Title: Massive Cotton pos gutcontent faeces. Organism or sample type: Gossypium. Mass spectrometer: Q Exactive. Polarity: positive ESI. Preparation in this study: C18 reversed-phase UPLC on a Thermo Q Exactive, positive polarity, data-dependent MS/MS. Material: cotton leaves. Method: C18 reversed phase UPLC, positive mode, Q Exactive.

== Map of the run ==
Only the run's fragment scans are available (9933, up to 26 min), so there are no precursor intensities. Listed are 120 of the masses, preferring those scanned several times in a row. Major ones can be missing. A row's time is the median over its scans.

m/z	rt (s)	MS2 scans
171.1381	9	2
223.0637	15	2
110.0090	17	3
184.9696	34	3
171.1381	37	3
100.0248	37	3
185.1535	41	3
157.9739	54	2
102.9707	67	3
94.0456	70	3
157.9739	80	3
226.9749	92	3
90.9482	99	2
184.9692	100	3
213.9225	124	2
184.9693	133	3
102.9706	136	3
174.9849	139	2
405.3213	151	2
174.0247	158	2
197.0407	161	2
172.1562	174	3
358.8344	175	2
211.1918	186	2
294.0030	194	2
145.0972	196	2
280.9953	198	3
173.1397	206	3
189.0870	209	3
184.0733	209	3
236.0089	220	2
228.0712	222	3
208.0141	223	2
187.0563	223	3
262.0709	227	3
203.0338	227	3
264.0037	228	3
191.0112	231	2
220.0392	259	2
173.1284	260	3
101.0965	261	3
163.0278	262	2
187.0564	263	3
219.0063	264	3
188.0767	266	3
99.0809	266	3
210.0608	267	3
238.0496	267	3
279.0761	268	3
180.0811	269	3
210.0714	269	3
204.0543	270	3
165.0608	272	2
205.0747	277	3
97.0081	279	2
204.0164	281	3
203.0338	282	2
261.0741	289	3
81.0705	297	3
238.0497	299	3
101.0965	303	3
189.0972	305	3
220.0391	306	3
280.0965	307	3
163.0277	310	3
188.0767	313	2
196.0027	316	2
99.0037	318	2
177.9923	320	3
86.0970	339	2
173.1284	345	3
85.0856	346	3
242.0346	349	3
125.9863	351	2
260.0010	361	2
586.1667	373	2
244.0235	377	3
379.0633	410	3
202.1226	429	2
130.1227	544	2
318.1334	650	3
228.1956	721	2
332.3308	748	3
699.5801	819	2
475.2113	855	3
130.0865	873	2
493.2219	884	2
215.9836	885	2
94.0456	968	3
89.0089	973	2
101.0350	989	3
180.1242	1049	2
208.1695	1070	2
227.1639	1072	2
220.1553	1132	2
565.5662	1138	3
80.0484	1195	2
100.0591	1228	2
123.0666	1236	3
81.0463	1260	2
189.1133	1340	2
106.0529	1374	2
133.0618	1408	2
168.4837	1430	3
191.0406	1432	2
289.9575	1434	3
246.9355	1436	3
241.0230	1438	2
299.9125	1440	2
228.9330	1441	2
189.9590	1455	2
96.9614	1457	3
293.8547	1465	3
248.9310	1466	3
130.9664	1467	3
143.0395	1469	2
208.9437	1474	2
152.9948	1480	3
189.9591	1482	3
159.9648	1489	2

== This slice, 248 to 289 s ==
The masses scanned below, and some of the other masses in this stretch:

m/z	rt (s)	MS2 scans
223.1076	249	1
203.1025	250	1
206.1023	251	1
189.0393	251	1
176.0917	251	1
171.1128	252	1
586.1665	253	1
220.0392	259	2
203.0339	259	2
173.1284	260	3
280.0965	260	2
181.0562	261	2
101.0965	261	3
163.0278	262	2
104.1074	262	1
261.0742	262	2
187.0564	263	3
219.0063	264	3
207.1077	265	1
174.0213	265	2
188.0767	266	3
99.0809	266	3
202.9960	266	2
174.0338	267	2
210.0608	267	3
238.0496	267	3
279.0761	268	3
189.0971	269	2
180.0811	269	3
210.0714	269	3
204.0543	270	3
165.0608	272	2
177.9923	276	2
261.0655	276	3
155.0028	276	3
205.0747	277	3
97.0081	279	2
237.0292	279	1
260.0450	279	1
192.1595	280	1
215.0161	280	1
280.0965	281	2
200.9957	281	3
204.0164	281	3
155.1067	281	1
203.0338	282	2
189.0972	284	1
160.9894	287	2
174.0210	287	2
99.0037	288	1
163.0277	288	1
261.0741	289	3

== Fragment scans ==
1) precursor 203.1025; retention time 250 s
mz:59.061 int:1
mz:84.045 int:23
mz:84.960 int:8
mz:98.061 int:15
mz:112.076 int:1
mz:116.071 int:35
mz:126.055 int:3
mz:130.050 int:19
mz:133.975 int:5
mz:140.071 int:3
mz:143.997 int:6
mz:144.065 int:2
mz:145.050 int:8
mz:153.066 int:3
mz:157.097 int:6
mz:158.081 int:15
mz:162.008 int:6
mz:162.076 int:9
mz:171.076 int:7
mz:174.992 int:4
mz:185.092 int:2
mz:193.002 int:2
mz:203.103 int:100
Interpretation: The ion is C8H15N2O4+. Estimated probability 0.99.
Assigned peaks: m/z 203.103 C8H15N2O4+ (precursor); m/z 185.092 C8H13N2O3+ (loss of H2O); m/z 171.076 C7H11N2O3+ (loss of CH4O); m/z 162.076 C6H12NO4+ (loss of C2H3N); m/z 158.081 C7H12NO3+ (loss of CH3NO); m/z 157.097 C7H13N2O2+ (loss of CH2O2); m/z 153.066 C7H9N2O2+; m/z 145.050 C6H9O4+ (loss of C2H6N2); m/z 144.065 C6H10NO3+ (loss of C2H5NO); m/z 140.071 C7H10NO2+ (loss of CH5NO2); m/z 130.050 C5H8NO3+ (loss of C3H7NO); m/z 126.055 C6H8NO2+ (loss of C2H7NO2); m/z 116.071 C5H10NO2+ (loss of C3H5NO2); m/z 98.061 C5H8NO+; m/z 84.045 C4H6NO+

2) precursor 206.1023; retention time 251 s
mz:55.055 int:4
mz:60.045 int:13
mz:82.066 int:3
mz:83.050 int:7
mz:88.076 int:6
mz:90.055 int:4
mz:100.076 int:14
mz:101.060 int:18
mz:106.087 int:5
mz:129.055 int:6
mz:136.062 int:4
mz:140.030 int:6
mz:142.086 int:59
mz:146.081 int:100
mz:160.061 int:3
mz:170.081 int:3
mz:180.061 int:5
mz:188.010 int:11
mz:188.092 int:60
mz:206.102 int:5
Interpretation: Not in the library, but it fragments like Alaremycin 2 (CC(=O)NC(C)C(=O)CCC(=O)O) offset by +18.0106 = +H2O. Ion formula C8H16NO5+. The scaffold is a hypothesis.
Assigned peaks: m/z 206.102 C8H16NO5+ (precursor); m/z 188.092 C8H14NO4+ (loss of H2O); m/z 170.081 C8H12NO3+ (loss of 2 H2O); m/z 146.081 C6H12NO3+ (loss of C2H4O2); m/z 142.086 C7H12NO2+ (loss of CH2O2 + H2O); m/z 129.055 C6H9O3+ (loss of C2H7NO2); m/z 101.060 C5H9O2+; m/z 100.076 C5H10NO+; m/z 90.055 C3H8NO2+; m/z 83.050 C5H7O+; m/z 82.066 C5H8N+; m/z 60.045 C2H6NO+; m/z 55.055 C4H7+

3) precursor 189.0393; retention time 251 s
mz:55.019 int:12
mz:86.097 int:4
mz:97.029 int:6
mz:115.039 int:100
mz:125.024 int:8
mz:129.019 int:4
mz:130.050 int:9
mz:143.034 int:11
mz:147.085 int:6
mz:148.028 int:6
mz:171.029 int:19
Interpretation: The ion is C7H9O6+. Estimated probability 1.00.
Assigned peaks: m/z 171.029 C7H7O5+ (loss of H2O); m/z 143.034 C6H7O4+ (loss of CH2O2); m/z 125.024 C6H5O3+ (loss of CH2O2 + H2O); m/z 115.039 C5H7O3+ (loss of C2H2O3); m/z 97.029 C5H5O2+ (loss of C2H4O4); m/z 55.019 C3H3O+

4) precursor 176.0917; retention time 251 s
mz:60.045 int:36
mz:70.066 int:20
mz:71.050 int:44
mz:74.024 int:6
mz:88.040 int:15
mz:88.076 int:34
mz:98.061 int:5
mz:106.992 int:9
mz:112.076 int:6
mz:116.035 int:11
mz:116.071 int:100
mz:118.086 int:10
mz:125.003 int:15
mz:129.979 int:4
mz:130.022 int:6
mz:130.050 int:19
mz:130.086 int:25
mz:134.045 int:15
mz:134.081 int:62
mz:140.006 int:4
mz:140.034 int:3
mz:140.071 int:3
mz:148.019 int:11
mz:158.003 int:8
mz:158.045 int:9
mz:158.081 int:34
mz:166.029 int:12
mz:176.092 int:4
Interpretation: C7H14NO4+; most likely C7H13NO4 as [M+H]+. No structure assigned. Estimated probability 0.96.
Assigned peaks: m/z 176.092 C7H14NO4+ (precursor); m/z 158.081 C7H12NO3+ (loss of H2O); m/z 134.081 C5H12NO3+ (loss of C2H2O); m/z 134.045 C4H8NO4+ (loss of C3H6); m/z 130.086 C6H12NO2+ (loss of CH2O2); m/z 130.050 C5H8NO3+ (loss of C2H6O); m/z 118.086 C5H12NO2+ (loss of C2H2O2); m/z 116.071 C5H10NO2+ (loss of C2H4O2); m/z 116.035 C4H6NO3+ (loss of C3H8O); m/z 112.076 C6H10NO+ (loss of CH2O2 + H2O); m/z 98.061 C5H8NO+ (loss of C2H6O3); m/z 88.076 C4H10NO+ (loss of C3H4O3); m/z 88.040 C3H6NO2+ (loss of C4H8O2); m/z 74.024 C2H4NO2+; m/z 71.050 C4H7O+; m/z 70.066 C4H8N+; m/z 60.045 C2H6NO+
Chance of each structure for C7H13NO4 [M+H]+: 2-acetamido-5-hydroxypentanoic acid, CC(=O)NC(CCCO)C(=O)O (in silico), p=0.13; other, p=0.87

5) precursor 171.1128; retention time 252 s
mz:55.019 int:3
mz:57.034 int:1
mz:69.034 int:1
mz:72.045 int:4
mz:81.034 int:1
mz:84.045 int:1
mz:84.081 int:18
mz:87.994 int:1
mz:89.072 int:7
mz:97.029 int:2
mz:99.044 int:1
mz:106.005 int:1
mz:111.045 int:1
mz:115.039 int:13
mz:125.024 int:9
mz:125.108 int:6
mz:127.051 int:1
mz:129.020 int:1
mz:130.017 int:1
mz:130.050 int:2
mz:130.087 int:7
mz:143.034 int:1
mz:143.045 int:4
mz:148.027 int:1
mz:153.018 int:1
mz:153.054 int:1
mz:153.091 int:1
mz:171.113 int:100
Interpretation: The ion is C8H15N2O2+. Estimated probability 0.99.
Assigned peaks: m/z 171.113 C8H15N2O2+ (precursor); m/z 130.087 C6H12NO2+ (loss of C2H3N); m/z 127.051 C5H7N2O2+ (loss of C3H8); m/z 125.108 C7H13N2+ (loss of CH2O2); m/z 111.045 C6H7O2+ (loss of C2H8N2); m/z 99.044 C5H7O2+ (loss of C3H8N2); m/z 97.029 C5H5O2+ (loss of C3H10N2); m/z 89.072 C3H9N2O+ (loss of C5H6O); m/z 84.081 C5H10N+ (loss of C3H5NO2); m/z 84.045 C4H6NO+ (loss of C4H9NO); m/z 81.034 C5H5O+ (loss of C3H10N2O); m/z 72.045 C3H6NO+ (loss of C5H9NO); m/z 69.034 C4H5O+; m/z 57.034 C3H5O+; m/z 55.019 C3H3O+

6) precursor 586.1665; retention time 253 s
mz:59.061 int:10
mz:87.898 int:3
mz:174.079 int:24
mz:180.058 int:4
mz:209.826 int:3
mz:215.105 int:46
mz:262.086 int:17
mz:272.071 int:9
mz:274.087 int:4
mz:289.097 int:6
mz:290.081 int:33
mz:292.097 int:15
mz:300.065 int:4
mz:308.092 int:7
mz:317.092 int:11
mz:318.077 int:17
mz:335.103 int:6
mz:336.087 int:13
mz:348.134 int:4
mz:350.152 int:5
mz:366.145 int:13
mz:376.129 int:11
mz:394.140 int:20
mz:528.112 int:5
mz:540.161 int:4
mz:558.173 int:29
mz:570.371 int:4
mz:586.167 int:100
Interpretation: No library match. No confident formula. Precursor loses CO to 558.173. Small ions: 59.061 C2H7N2+.

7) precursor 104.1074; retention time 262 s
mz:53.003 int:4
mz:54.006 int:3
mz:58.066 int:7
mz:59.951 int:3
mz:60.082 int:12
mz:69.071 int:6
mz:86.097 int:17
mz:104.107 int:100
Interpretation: The ion is C5H14NO+. Estimated probability 1.00.
Assigned peaks: m/z 104.107 C5H14NO+ (precursor); m/z 86.097 C5H12N+ (loss of H2O); m/z 69.071 C5H9+ (loss of H2O + NH3); m/z 60.082 C3H10N+ (loss of C2H4O); m/z 58.066 C3H8N+ (loss of C2H6O)

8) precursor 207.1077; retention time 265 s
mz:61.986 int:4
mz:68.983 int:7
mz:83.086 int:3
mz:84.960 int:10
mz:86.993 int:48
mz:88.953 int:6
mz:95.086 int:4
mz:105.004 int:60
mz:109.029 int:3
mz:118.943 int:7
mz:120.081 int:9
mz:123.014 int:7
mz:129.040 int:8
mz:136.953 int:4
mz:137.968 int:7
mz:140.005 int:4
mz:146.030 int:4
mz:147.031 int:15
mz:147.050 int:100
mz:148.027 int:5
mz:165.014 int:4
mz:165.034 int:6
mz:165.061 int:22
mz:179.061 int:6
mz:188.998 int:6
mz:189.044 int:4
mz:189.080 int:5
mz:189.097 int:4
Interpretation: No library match. No confident formula. Precursor loses C3H6 to 165.061.

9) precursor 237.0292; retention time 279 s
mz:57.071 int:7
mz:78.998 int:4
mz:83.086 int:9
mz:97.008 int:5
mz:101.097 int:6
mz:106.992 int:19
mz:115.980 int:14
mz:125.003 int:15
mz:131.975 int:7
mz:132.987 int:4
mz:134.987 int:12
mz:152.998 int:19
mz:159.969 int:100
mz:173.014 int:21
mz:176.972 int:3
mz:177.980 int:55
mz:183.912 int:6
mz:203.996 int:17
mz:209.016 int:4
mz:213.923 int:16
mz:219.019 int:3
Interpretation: Likely iron adduct ion: FeC7H14N2O2Na+. Estimated probability 0.71.

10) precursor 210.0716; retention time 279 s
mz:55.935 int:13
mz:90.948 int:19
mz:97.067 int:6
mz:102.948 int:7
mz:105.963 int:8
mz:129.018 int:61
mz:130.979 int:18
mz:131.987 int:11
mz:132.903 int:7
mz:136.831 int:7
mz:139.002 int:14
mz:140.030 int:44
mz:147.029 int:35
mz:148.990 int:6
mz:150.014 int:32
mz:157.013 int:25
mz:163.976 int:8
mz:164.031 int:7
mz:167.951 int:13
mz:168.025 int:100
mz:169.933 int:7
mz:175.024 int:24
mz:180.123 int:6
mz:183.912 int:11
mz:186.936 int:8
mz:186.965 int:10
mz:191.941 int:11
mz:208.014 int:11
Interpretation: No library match. No confident formula. Precursor loses C3H6 to 168.025.

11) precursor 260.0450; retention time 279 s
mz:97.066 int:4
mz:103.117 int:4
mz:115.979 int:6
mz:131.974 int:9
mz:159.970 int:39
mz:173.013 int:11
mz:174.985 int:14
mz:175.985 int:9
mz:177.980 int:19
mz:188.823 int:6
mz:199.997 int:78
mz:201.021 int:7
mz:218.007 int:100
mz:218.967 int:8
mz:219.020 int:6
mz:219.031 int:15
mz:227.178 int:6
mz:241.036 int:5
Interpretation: Likely iron adduct ion: FeC8H16N2O4+. Estimated probability 0.77.

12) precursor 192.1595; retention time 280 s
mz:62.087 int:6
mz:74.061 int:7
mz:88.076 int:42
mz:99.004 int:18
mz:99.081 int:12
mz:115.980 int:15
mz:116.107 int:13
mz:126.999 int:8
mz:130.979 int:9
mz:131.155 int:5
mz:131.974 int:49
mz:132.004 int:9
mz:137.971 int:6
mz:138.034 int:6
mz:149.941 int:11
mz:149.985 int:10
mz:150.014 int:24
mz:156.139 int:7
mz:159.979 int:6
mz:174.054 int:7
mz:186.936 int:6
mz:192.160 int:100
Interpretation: Tentative composition C9H22NO3+.

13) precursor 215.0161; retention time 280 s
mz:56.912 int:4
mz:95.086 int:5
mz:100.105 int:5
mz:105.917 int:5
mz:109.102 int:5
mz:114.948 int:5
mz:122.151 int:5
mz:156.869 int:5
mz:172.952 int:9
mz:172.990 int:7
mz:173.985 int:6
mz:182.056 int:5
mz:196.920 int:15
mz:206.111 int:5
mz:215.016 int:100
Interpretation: Reads as inorganic or metal-containing ion. This scan alone may not settle the call. Estimated probability 0.78.

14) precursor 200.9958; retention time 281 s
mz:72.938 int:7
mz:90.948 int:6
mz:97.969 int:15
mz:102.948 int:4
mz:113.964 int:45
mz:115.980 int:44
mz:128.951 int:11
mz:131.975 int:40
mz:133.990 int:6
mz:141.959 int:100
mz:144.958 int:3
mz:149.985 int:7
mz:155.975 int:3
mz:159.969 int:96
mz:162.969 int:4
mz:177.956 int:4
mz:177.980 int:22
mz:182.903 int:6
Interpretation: Reads as inorganic or metal-containing ion. Estimated probability 0.80.

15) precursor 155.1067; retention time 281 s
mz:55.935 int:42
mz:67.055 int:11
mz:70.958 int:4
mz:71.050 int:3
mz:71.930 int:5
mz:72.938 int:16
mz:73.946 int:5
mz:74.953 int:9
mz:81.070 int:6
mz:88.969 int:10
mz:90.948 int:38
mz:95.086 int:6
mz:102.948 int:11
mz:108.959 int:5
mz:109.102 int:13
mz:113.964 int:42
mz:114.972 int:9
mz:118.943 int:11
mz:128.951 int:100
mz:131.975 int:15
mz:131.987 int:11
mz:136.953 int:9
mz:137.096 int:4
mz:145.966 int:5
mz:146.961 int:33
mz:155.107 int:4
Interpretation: Tentative composition C9H15O2+. This spectrum alone may not be enough to confirm it. Much of the strong signal is not assigned to this ion.

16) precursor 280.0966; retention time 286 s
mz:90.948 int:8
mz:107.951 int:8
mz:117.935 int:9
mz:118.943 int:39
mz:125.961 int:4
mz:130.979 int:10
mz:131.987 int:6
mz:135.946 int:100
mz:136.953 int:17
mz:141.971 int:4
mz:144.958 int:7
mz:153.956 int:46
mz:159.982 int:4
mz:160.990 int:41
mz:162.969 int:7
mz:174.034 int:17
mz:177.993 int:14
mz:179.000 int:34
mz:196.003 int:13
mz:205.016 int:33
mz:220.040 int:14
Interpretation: Likely iron adduct ion: FeC10H24O5+. Estimated probability 0.96.

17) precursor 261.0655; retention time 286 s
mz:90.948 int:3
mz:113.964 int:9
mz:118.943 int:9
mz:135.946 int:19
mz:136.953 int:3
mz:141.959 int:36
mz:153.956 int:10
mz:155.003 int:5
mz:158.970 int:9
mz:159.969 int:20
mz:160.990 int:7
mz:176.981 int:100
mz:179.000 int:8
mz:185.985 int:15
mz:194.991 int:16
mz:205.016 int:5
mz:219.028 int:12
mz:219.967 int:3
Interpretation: Likely iron adduct ion: FeC10H18N2ONa+. Estimated probability 0.95.

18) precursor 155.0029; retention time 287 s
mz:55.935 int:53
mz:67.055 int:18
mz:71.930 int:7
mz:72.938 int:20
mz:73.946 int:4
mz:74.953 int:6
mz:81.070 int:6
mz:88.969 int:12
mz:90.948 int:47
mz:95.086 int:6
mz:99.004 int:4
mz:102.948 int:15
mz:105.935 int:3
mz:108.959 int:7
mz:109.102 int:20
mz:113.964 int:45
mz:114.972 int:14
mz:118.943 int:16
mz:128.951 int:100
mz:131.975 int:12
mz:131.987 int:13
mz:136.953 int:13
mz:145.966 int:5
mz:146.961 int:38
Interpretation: Reads as inorganic or metal-containing ion. Estimated probability 0.80.

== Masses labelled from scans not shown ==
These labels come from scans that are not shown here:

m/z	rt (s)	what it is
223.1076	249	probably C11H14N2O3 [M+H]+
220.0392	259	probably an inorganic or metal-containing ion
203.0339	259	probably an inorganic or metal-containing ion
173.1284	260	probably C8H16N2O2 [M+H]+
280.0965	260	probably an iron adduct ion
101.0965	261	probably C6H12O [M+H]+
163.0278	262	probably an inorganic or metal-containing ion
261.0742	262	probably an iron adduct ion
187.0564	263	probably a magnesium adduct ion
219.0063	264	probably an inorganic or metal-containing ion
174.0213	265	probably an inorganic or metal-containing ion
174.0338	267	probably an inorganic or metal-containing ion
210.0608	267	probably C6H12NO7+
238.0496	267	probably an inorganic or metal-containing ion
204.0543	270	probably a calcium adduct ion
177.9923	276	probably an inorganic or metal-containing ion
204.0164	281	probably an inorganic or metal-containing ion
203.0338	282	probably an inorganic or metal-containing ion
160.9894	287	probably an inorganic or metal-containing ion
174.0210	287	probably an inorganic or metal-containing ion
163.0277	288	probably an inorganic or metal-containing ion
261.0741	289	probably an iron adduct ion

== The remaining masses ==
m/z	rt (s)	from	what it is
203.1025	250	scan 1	C8H15N2O4+
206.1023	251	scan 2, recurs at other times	C8H16NO5+ (perhaps background, or a peak's tail)
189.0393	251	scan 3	C7H9O6+
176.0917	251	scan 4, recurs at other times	probably C7H13NO4 [M+H]+ (perhaps background, or a peak's tail)
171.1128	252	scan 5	C8H15N2O2+
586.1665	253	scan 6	no label
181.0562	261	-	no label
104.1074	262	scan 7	C5H14NO+
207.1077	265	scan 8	no label
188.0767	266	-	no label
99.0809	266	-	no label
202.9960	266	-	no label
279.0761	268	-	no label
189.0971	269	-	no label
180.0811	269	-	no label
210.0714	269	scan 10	no label
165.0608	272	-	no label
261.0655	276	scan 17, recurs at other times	probably an iron adduct ion (perhaps background, or a peak's tail)
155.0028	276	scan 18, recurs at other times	probably an inorganic or metal-containing ion (perhaps background, or a peak's tail)
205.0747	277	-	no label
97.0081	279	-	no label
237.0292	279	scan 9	probably an iron adduct ion
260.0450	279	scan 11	probably an iron adduct ion
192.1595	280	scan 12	tentatively C9H22NO3+
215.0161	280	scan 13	probably an inorganic or metal-containing ion
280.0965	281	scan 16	probably an iron adduct ion
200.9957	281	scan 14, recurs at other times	probably an inorganic or metal-containing ion (perhaps background, or a peak's tail)
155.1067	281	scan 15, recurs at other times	tentatively C9H15O2+ (the spectrum may be mixed) (perhaps background, or a peak's tail)
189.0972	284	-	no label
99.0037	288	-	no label